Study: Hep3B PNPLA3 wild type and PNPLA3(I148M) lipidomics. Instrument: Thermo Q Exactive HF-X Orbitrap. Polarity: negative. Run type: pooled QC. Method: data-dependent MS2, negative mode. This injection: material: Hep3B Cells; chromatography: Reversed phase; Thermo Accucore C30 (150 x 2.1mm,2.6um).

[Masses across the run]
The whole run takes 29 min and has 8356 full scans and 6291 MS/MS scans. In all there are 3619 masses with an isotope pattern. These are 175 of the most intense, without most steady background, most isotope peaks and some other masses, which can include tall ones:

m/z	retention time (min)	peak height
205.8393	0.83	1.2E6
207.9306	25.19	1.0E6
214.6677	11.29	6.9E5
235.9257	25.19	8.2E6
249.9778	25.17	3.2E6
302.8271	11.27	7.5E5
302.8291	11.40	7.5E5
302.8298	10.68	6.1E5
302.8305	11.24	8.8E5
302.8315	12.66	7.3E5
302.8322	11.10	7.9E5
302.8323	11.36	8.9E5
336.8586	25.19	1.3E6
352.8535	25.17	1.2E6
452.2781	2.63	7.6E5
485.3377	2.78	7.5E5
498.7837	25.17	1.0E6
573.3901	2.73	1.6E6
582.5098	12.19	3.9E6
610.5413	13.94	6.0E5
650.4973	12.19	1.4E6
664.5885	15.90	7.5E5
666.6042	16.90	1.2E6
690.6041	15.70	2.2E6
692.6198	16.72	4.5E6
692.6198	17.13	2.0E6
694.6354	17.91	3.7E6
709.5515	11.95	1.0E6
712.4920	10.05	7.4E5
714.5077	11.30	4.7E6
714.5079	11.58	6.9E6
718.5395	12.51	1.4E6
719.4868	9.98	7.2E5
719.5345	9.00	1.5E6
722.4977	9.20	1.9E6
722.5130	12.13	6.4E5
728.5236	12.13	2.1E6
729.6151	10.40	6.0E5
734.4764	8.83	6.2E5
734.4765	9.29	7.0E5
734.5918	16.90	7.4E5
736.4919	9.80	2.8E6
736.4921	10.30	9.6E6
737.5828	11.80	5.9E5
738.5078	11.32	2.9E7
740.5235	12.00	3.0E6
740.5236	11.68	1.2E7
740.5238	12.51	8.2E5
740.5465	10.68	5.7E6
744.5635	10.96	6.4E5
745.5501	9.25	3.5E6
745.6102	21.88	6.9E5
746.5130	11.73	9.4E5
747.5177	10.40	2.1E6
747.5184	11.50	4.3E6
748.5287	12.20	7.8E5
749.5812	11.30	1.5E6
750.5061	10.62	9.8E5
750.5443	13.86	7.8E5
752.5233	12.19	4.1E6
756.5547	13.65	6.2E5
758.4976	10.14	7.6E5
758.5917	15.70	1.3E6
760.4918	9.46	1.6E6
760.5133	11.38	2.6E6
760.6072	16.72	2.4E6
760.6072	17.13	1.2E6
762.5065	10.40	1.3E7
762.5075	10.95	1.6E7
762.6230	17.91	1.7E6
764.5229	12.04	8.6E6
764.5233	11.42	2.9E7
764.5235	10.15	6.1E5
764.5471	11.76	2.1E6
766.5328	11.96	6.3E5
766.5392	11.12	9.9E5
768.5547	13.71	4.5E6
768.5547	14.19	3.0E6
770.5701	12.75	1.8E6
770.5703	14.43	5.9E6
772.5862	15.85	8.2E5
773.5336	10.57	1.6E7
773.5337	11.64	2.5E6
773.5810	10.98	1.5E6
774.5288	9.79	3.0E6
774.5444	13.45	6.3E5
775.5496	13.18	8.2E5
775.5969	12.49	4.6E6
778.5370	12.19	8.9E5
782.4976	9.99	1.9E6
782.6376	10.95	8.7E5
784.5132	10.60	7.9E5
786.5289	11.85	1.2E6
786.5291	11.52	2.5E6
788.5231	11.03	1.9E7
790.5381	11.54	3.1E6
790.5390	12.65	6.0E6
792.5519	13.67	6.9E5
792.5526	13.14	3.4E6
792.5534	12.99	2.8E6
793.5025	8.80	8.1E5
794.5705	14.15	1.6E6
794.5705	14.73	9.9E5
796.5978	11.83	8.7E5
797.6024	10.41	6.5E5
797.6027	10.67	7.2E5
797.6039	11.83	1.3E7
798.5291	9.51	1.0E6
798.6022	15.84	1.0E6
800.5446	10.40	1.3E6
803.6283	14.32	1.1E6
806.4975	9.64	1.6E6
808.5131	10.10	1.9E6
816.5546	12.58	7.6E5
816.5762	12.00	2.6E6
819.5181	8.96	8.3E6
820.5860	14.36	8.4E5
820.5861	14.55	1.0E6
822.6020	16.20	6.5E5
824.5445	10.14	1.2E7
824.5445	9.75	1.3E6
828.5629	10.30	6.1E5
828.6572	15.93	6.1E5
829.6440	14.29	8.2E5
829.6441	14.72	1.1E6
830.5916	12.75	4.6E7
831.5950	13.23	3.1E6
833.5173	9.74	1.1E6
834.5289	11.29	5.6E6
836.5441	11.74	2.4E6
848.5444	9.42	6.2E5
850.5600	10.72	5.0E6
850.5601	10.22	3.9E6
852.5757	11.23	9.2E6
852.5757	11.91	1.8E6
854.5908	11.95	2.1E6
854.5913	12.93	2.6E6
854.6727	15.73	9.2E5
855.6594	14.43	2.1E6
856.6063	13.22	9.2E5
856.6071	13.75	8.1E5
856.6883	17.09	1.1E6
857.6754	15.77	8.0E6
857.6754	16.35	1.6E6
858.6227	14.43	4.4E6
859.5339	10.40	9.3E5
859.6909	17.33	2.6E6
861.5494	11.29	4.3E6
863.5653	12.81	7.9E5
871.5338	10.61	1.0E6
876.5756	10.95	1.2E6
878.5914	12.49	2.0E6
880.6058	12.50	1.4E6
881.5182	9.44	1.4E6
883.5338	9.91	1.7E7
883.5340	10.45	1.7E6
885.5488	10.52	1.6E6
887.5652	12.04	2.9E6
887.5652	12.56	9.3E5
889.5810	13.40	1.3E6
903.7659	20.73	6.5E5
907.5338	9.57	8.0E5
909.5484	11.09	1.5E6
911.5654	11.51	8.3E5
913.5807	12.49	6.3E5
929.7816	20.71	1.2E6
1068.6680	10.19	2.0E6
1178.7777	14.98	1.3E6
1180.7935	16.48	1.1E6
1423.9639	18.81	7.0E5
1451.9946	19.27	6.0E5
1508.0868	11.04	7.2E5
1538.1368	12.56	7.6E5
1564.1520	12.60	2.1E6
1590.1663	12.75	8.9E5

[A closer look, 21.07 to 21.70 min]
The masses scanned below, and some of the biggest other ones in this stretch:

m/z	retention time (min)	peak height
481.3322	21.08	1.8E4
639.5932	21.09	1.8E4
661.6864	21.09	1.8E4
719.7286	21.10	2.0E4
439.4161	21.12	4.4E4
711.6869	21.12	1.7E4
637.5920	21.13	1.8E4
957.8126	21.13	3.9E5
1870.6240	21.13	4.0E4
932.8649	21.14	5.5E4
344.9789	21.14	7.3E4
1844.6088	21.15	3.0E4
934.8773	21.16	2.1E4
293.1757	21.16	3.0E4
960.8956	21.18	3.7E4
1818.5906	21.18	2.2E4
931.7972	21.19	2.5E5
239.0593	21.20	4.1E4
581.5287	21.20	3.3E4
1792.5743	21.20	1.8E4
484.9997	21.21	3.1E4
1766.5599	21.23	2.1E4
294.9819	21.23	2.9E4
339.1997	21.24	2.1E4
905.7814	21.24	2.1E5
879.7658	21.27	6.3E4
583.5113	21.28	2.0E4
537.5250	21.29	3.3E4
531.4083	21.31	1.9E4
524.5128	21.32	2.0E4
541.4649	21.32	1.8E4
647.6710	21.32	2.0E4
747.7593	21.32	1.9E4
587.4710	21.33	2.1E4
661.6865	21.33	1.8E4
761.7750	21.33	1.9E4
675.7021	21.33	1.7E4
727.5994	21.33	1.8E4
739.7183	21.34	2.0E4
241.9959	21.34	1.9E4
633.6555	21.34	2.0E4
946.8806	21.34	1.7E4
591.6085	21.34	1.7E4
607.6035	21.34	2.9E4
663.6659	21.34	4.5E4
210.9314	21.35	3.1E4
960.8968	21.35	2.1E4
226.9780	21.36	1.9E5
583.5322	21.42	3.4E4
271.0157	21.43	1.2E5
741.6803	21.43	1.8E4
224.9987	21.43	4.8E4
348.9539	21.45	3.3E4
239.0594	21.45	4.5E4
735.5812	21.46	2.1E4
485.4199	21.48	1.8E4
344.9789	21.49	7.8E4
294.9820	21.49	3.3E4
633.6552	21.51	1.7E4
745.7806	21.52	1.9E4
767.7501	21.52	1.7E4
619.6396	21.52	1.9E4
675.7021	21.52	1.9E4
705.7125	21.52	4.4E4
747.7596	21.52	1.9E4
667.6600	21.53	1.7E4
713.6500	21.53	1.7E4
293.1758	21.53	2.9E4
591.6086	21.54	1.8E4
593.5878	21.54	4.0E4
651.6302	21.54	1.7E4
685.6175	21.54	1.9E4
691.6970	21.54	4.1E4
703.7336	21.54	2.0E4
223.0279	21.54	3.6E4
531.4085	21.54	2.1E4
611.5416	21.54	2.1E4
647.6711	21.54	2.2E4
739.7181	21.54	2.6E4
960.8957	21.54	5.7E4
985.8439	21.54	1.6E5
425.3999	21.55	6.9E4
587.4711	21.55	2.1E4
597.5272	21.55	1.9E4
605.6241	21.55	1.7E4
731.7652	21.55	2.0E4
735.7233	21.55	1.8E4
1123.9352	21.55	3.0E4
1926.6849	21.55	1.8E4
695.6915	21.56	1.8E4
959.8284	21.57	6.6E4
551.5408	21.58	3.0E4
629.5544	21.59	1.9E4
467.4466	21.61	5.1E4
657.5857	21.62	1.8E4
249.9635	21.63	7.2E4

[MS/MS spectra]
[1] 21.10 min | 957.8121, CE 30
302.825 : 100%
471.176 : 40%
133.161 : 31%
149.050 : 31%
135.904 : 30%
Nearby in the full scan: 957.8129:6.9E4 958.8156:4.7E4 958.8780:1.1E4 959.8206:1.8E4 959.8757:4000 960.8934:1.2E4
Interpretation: Tentative composition C60H109O8-. Some main peaks are unassigned, so the spectrum may be mixed.

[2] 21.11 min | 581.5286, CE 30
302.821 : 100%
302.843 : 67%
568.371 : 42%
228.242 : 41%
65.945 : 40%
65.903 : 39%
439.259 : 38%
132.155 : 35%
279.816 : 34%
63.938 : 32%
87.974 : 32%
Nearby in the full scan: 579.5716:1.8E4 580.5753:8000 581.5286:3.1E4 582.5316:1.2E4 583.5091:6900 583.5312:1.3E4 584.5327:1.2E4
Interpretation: Likely inorganic or metal-containing ion. Estimated probability 0.65.

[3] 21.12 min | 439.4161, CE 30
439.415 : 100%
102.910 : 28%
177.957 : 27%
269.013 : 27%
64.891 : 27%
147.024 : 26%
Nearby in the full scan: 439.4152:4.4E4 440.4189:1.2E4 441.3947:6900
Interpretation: Tentative composition C28H55O3-. This scan alone may not settle the call.

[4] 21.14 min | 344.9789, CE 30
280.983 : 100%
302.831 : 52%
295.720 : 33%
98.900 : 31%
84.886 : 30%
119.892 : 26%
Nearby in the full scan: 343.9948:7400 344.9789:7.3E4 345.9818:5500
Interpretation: Likely inorganic or metal-containing ion. Estimated probability 0.65.

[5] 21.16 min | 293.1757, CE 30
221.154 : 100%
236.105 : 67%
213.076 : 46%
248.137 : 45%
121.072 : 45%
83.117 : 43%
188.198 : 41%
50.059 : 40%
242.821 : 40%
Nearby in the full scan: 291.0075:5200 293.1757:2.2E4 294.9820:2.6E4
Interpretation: Tentative composition C17H25O4-. Some main peaks are unassigned, so the spectrum may be mixed.

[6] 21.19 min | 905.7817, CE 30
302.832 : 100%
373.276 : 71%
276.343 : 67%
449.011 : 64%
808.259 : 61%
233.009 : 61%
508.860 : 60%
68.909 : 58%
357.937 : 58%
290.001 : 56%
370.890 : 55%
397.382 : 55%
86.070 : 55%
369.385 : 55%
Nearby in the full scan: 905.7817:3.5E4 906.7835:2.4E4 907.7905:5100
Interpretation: Tentative composition C56H105O8-. Some main peaks are unassigned, so the spectrum may be mixed.

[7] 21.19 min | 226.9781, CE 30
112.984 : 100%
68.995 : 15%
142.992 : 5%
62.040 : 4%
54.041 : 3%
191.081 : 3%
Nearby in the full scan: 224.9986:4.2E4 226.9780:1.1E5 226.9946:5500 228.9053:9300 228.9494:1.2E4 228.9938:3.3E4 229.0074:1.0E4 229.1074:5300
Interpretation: Tentative composition C4HF6O4-.

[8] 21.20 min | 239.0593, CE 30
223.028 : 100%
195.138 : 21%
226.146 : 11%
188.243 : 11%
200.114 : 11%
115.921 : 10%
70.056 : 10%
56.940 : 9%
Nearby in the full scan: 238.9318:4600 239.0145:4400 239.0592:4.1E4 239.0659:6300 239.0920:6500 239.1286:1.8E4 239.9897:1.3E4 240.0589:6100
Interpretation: Formula candidates: C8H15O6S-, score 0.10. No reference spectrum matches.

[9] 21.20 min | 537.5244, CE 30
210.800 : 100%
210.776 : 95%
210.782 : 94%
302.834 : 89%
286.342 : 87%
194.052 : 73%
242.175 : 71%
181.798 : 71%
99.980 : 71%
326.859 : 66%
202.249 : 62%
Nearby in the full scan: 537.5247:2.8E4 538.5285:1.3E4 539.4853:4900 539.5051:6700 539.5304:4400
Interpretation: Likely inorganic or metal-containing ion. Estimated probability 0.65.

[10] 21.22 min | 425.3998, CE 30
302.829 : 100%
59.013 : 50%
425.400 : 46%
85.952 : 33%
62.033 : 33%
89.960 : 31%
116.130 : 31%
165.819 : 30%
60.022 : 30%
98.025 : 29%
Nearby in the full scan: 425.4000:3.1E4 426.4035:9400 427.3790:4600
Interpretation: Tentative composition C27H53O3-. Some main peaks are unassigned, so the spectrum may be mixed.

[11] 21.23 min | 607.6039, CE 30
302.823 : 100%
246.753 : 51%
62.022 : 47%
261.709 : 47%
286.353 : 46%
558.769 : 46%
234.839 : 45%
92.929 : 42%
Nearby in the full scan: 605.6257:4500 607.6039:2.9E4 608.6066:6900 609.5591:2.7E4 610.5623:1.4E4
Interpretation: Likely inorganic or metal-containing ion. Estimated probability 0.65.

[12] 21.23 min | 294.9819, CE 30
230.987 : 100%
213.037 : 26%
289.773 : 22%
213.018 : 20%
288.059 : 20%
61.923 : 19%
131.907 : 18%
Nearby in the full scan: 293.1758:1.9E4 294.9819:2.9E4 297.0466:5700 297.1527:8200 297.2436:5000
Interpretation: Likely inorganic or metal-containing ion. Estimated probability 0.65.

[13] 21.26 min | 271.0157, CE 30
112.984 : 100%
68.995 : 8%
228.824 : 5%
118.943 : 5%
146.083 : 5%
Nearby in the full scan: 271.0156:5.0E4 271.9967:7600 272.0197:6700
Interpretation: Likely inorganic or metal-containing ion. Estimated probability 0.65.

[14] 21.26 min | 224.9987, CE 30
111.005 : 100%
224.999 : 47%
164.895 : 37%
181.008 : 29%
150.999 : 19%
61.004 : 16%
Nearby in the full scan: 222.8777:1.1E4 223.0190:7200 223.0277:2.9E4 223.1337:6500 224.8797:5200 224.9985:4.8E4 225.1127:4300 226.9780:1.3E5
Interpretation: Mass differences fit CO2 to 181.008, C2H2O3 to 150.999. Formula: undetermined. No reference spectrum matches.

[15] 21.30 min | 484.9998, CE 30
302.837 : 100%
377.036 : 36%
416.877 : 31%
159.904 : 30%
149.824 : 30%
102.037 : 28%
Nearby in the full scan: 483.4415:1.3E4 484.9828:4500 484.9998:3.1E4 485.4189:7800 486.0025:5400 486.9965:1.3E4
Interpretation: Likely inorganic or metal-containing ion. Estimated probability 0.65.

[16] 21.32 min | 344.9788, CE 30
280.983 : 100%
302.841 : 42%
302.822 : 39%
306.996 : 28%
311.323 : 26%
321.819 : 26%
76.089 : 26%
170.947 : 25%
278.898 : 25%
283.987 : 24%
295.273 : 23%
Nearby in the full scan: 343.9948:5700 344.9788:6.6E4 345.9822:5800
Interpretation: Likely inorganic or metal-containing ion. Estimated probability 0.65.

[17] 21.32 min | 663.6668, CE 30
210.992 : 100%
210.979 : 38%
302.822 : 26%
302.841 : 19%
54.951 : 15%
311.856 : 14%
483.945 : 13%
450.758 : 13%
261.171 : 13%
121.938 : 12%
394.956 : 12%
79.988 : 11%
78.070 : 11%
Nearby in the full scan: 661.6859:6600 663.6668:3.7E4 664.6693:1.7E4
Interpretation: Likely inorganic or metal-containing ion. Estimated probability 0.65.

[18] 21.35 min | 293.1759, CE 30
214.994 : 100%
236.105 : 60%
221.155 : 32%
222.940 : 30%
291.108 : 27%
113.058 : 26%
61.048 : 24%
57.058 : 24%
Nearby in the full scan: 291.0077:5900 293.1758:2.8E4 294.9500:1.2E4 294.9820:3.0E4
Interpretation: Tentative composition C17H25O4-. Some main peaks are unassigned, so the spectrum may be mixed.

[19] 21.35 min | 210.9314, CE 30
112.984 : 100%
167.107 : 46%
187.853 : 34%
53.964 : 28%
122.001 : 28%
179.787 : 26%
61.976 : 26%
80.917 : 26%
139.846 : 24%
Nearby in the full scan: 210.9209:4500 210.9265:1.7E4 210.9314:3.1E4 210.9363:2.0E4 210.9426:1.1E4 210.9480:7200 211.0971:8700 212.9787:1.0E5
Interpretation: Likely inorganic or metal-containing ion. Estimated probability 0.65. The spectrum may be mixed.

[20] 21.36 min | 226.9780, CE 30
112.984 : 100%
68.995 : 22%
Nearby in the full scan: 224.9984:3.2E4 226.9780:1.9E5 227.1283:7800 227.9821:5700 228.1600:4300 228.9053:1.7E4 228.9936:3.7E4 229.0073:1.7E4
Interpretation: Likely inorganic or metal-containing ion. Estimated probability 0.65.

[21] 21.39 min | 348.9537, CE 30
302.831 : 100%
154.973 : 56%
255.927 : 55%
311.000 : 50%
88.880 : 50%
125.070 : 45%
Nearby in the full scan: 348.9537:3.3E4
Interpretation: Likely inorganic or metal-containing ion. Estimated probability 0.65.

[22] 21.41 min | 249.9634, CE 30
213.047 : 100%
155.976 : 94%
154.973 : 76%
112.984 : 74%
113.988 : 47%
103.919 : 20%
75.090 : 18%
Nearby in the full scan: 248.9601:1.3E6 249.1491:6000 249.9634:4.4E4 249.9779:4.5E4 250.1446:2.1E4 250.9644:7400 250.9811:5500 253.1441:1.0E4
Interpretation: Likely inorganic or metal-containing ion. Estimated probability 0.80. The spectrum may be mixed.

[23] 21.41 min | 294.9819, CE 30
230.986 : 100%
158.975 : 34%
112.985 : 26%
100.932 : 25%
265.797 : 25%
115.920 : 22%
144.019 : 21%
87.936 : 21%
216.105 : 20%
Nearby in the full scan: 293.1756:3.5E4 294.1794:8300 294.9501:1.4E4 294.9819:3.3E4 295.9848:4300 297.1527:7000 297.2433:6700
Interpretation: Likely inorganic or metal-containing ion. Estimated probability 0.80.

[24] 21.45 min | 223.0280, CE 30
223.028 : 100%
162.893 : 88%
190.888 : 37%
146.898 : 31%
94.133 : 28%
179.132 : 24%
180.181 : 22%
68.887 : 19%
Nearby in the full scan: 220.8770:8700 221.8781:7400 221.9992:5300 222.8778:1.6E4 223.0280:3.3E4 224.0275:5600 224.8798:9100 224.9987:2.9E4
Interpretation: Likely inorganic or metal-containing ion. Estimated probability 0.65.

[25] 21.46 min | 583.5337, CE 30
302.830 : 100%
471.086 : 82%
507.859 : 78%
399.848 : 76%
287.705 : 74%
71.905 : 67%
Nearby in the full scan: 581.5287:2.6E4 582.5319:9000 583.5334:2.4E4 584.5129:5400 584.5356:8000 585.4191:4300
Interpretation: Likely inorganic or metal-containing ion. Estimated probability 0.65.

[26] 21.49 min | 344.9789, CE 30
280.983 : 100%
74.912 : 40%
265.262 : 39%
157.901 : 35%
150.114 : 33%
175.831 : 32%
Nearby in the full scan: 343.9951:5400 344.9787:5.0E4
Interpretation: Likely inorganic or metal-containing ion. Estimated probability 0.65.

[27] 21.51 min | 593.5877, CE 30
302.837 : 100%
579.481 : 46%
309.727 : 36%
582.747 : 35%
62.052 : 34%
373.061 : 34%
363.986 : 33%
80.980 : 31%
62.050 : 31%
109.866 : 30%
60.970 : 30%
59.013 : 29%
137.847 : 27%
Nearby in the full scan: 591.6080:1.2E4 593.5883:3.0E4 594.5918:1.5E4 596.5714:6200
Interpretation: Likely inorganic or metal-containing ion. Estimated probability 0.65.

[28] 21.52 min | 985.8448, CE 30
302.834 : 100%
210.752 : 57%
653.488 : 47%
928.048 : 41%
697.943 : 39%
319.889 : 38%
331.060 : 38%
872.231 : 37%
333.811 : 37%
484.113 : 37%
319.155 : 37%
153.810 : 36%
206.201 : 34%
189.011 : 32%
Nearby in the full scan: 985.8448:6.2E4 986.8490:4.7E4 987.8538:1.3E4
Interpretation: Tentative composition C62H113O8-. Some main peaks are unassigned, so the spectrum may be mixed.

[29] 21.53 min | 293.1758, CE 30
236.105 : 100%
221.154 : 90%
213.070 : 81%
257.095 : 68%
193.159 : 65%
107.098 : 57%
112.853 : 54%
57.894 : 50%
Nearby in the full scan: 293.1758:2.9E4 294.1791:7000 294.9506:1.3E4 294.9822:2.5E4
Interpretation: Likely formula C17H26O4 ([M-H]-, ion C17H25O4-). Some main peaks are unassigned, so the spectrum may be mixed.

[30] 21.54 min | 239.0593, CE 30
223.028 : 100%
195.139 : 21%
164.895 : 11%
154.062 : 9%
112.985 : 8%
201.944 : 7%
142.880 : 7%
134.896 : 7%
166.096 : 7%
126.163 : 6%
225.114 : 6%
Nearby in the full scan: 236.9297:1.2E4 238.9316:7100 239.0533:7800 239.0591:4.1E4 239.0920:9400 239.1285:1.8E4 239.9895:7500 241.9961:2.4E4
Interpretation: Formula candidates: C8H15O6S-, score 0.10. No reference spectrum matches. The spectrum may be mixed.

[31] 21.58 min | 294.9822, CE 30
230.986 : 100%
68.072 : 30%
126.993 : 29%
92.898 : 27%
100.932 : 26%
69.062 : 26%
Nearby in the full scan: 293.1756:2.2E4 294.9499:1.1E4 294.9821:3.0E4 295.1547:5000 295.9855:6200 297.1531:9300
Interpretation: Likely inorganic or metal-containing ion. This scan alone may not settle the call. Estimated probability 0.78.

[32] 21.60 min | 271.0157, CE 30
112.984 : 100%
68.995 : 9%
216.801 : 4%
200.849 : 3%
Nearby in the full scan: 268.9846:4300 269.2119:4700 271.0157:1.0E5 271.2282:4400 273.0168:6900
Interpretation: Likely inorganic or metal-containing ion. Estimated probability 0.65.

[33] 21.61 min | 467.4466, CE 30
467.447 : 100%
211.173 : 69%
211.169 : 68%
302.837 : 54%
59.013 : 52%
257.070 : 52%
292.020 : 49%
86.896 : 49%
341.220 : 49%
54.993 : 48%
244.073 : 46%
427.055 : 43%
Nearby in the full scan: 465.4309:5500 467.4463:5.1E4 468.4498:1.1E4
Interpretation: Tentative composition C30H59O3-. This scan alone may not settle the call. Some main peaks are unassigned, so the spectrum may be mixed.

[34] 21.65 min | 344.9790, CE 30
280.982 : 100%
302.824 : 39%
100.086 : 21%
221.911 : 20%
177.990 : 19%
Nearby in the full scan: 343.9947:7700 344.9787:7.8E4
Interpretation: Likely inorganic or metal-containing ion. Estimated probability 0.65.

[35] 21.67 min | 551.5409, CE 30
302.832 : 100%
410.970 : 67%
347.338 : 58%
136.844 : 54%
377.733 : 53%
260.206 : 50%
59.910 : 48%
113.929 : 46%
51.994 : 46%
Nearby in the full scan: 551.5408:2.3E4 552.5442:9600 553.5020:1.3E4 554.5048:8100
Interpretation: Likely inorganic or metal-containing ion. Estimated probability 0.65.

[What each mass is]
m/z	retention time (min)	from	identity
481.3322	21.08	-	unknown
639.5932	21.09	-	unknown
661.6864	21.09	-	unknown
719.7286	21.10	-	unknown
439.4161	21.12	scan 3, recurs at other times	tentatively C28H55O3- (perhaps background, or a peak's tail)
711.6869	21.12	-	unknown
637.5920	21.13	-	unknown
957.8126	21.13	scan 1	tentatively C60H109O8- (the spectrum may be mixed)
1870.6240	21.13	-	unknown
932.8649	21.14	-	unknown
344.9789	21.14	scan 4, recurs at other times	probably an inorganic or metal-containing ion (perhaps background, or a peak's tail)
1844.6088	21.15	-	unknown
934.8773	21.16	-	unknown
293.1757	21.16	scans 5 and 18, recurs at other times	tentatively C17H25O4- (the spectrum may be mixed) (perhaps background, or a peak's tail)
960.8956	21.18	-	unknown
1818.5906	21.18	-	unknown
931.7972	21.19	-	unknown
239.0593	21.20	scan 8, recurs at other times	unknown (perhaps background, or a peak's tail)
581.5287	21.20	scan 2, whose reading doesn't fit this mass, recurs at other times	unknown (perhaps background, or a peak's tail)
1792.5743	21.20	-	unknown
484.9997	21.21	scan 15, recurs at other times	probably an inorganic or metal-containing ion (perhaps background, or a peak's tail)
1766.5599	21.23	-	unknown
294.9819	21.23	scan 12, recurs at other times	probably an inorganic or metal-containing ion (perhaps background, or a peak's tail)
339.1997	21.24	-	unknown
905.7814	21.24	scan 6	tentatively C56H105O8- (the spectrum may be mixed)
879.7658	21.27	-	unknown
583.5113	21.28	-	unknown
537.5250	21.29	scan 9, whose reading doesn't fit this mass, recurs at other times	unknown (perhaps background, or a peak's tail)
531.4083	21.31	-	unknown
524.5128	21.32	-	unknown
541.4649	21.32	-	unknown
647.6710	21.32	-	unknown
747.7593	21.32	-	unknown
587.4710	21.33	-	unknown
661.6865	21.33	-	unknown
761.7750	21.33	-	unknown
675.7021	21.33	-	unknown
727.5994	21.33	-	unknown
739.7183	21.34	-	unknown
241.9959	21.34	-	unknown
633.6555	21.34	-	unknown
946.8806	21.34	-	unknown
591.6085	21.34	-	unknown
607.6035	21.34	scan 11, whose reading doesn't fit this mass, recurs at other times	unknown (perhaps background, or a peak's tail)
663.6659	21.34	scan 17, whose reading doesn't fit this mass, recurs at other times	unknown (perhaps background, or a peak's tail)
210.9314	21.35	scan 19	probably an inorganic or metal-containing ion
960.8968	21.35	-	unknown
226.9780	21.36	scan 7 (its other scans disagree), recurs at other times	tentatively C4HF6O4- (perhaps background, or a peak's tail)
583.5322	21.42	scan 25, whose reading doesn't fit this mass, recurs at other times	unknown (perhaps background, or a peak's tail)
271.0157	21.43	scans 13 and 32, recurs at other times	probably an inorganic or metal-containing ion (perhaps background, or a peak's tail)
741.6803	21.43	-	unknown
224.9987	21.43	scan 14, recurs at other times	unknown (perhaps background, or a peak's tail)
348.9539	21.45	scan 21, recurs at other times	probably an inorganic or metal-containing ion (perhaps background, or a peak's tail)
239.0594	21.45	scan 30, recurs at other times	unknown (perhaps background, or a peak's tail)
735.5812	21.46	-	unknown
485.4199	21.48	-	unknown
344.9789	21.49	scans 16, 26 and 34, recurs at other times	probably an inorganic or metal-containing ion (perhaps background, or a peak's tail)
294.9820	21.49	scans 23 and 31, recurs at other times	probably an inorganic or metal-containing ion (perhaps background, or a peak's tail)
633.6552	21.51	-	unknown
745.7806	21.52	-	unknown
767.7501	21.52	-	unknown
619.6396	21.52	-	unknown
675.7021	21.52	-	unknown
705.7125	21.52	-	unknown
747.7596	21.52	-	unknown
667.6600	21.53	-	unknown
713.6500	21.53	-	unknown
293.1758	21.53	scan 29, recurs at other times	probably C17H26O4 [M-H]- (the spectrum may be mixed) (perhaps background, or a peak's tail)
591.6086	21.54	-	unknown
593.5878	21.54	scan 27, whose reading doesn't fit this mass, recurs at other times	unknown (perhaps background, or a peak's tail)
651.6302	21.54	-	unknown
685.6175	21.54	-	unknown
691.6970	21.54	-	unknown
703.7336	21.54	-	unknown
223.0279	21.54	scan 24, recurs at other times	probably an inorganic or metal-containing ion (perhaps background, or a peak's tail)
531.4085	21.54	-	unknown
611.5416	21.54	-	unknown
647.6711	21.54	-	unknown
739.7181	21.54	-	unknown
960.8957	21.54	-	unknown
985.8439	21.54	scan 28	tentatively C62H113O8- (the spectrum may be mixed)
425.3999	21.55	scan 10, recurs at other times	tentatively C27H53O3- (the spectrum may be mixed) (perhaps background, or a peak's tail)
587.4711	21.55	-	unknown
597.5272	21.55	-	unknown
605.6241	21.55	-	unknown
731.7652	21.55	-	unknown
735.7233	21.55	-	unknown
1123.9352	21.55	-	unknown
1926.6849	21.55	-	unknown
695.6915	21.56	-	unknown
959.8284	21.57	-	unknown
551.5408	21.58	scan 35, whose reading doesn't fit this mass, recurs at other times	unknown (perhaps background, or a peak's tail)
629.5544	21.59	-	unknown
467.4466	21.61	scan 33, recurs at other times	tentatively C30H59O3- (the spectrum may be mixed) (perhaps background, or a peak's tail)
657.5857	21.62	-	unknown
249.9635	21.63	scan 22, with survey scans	probably an isotope peak of 248.9601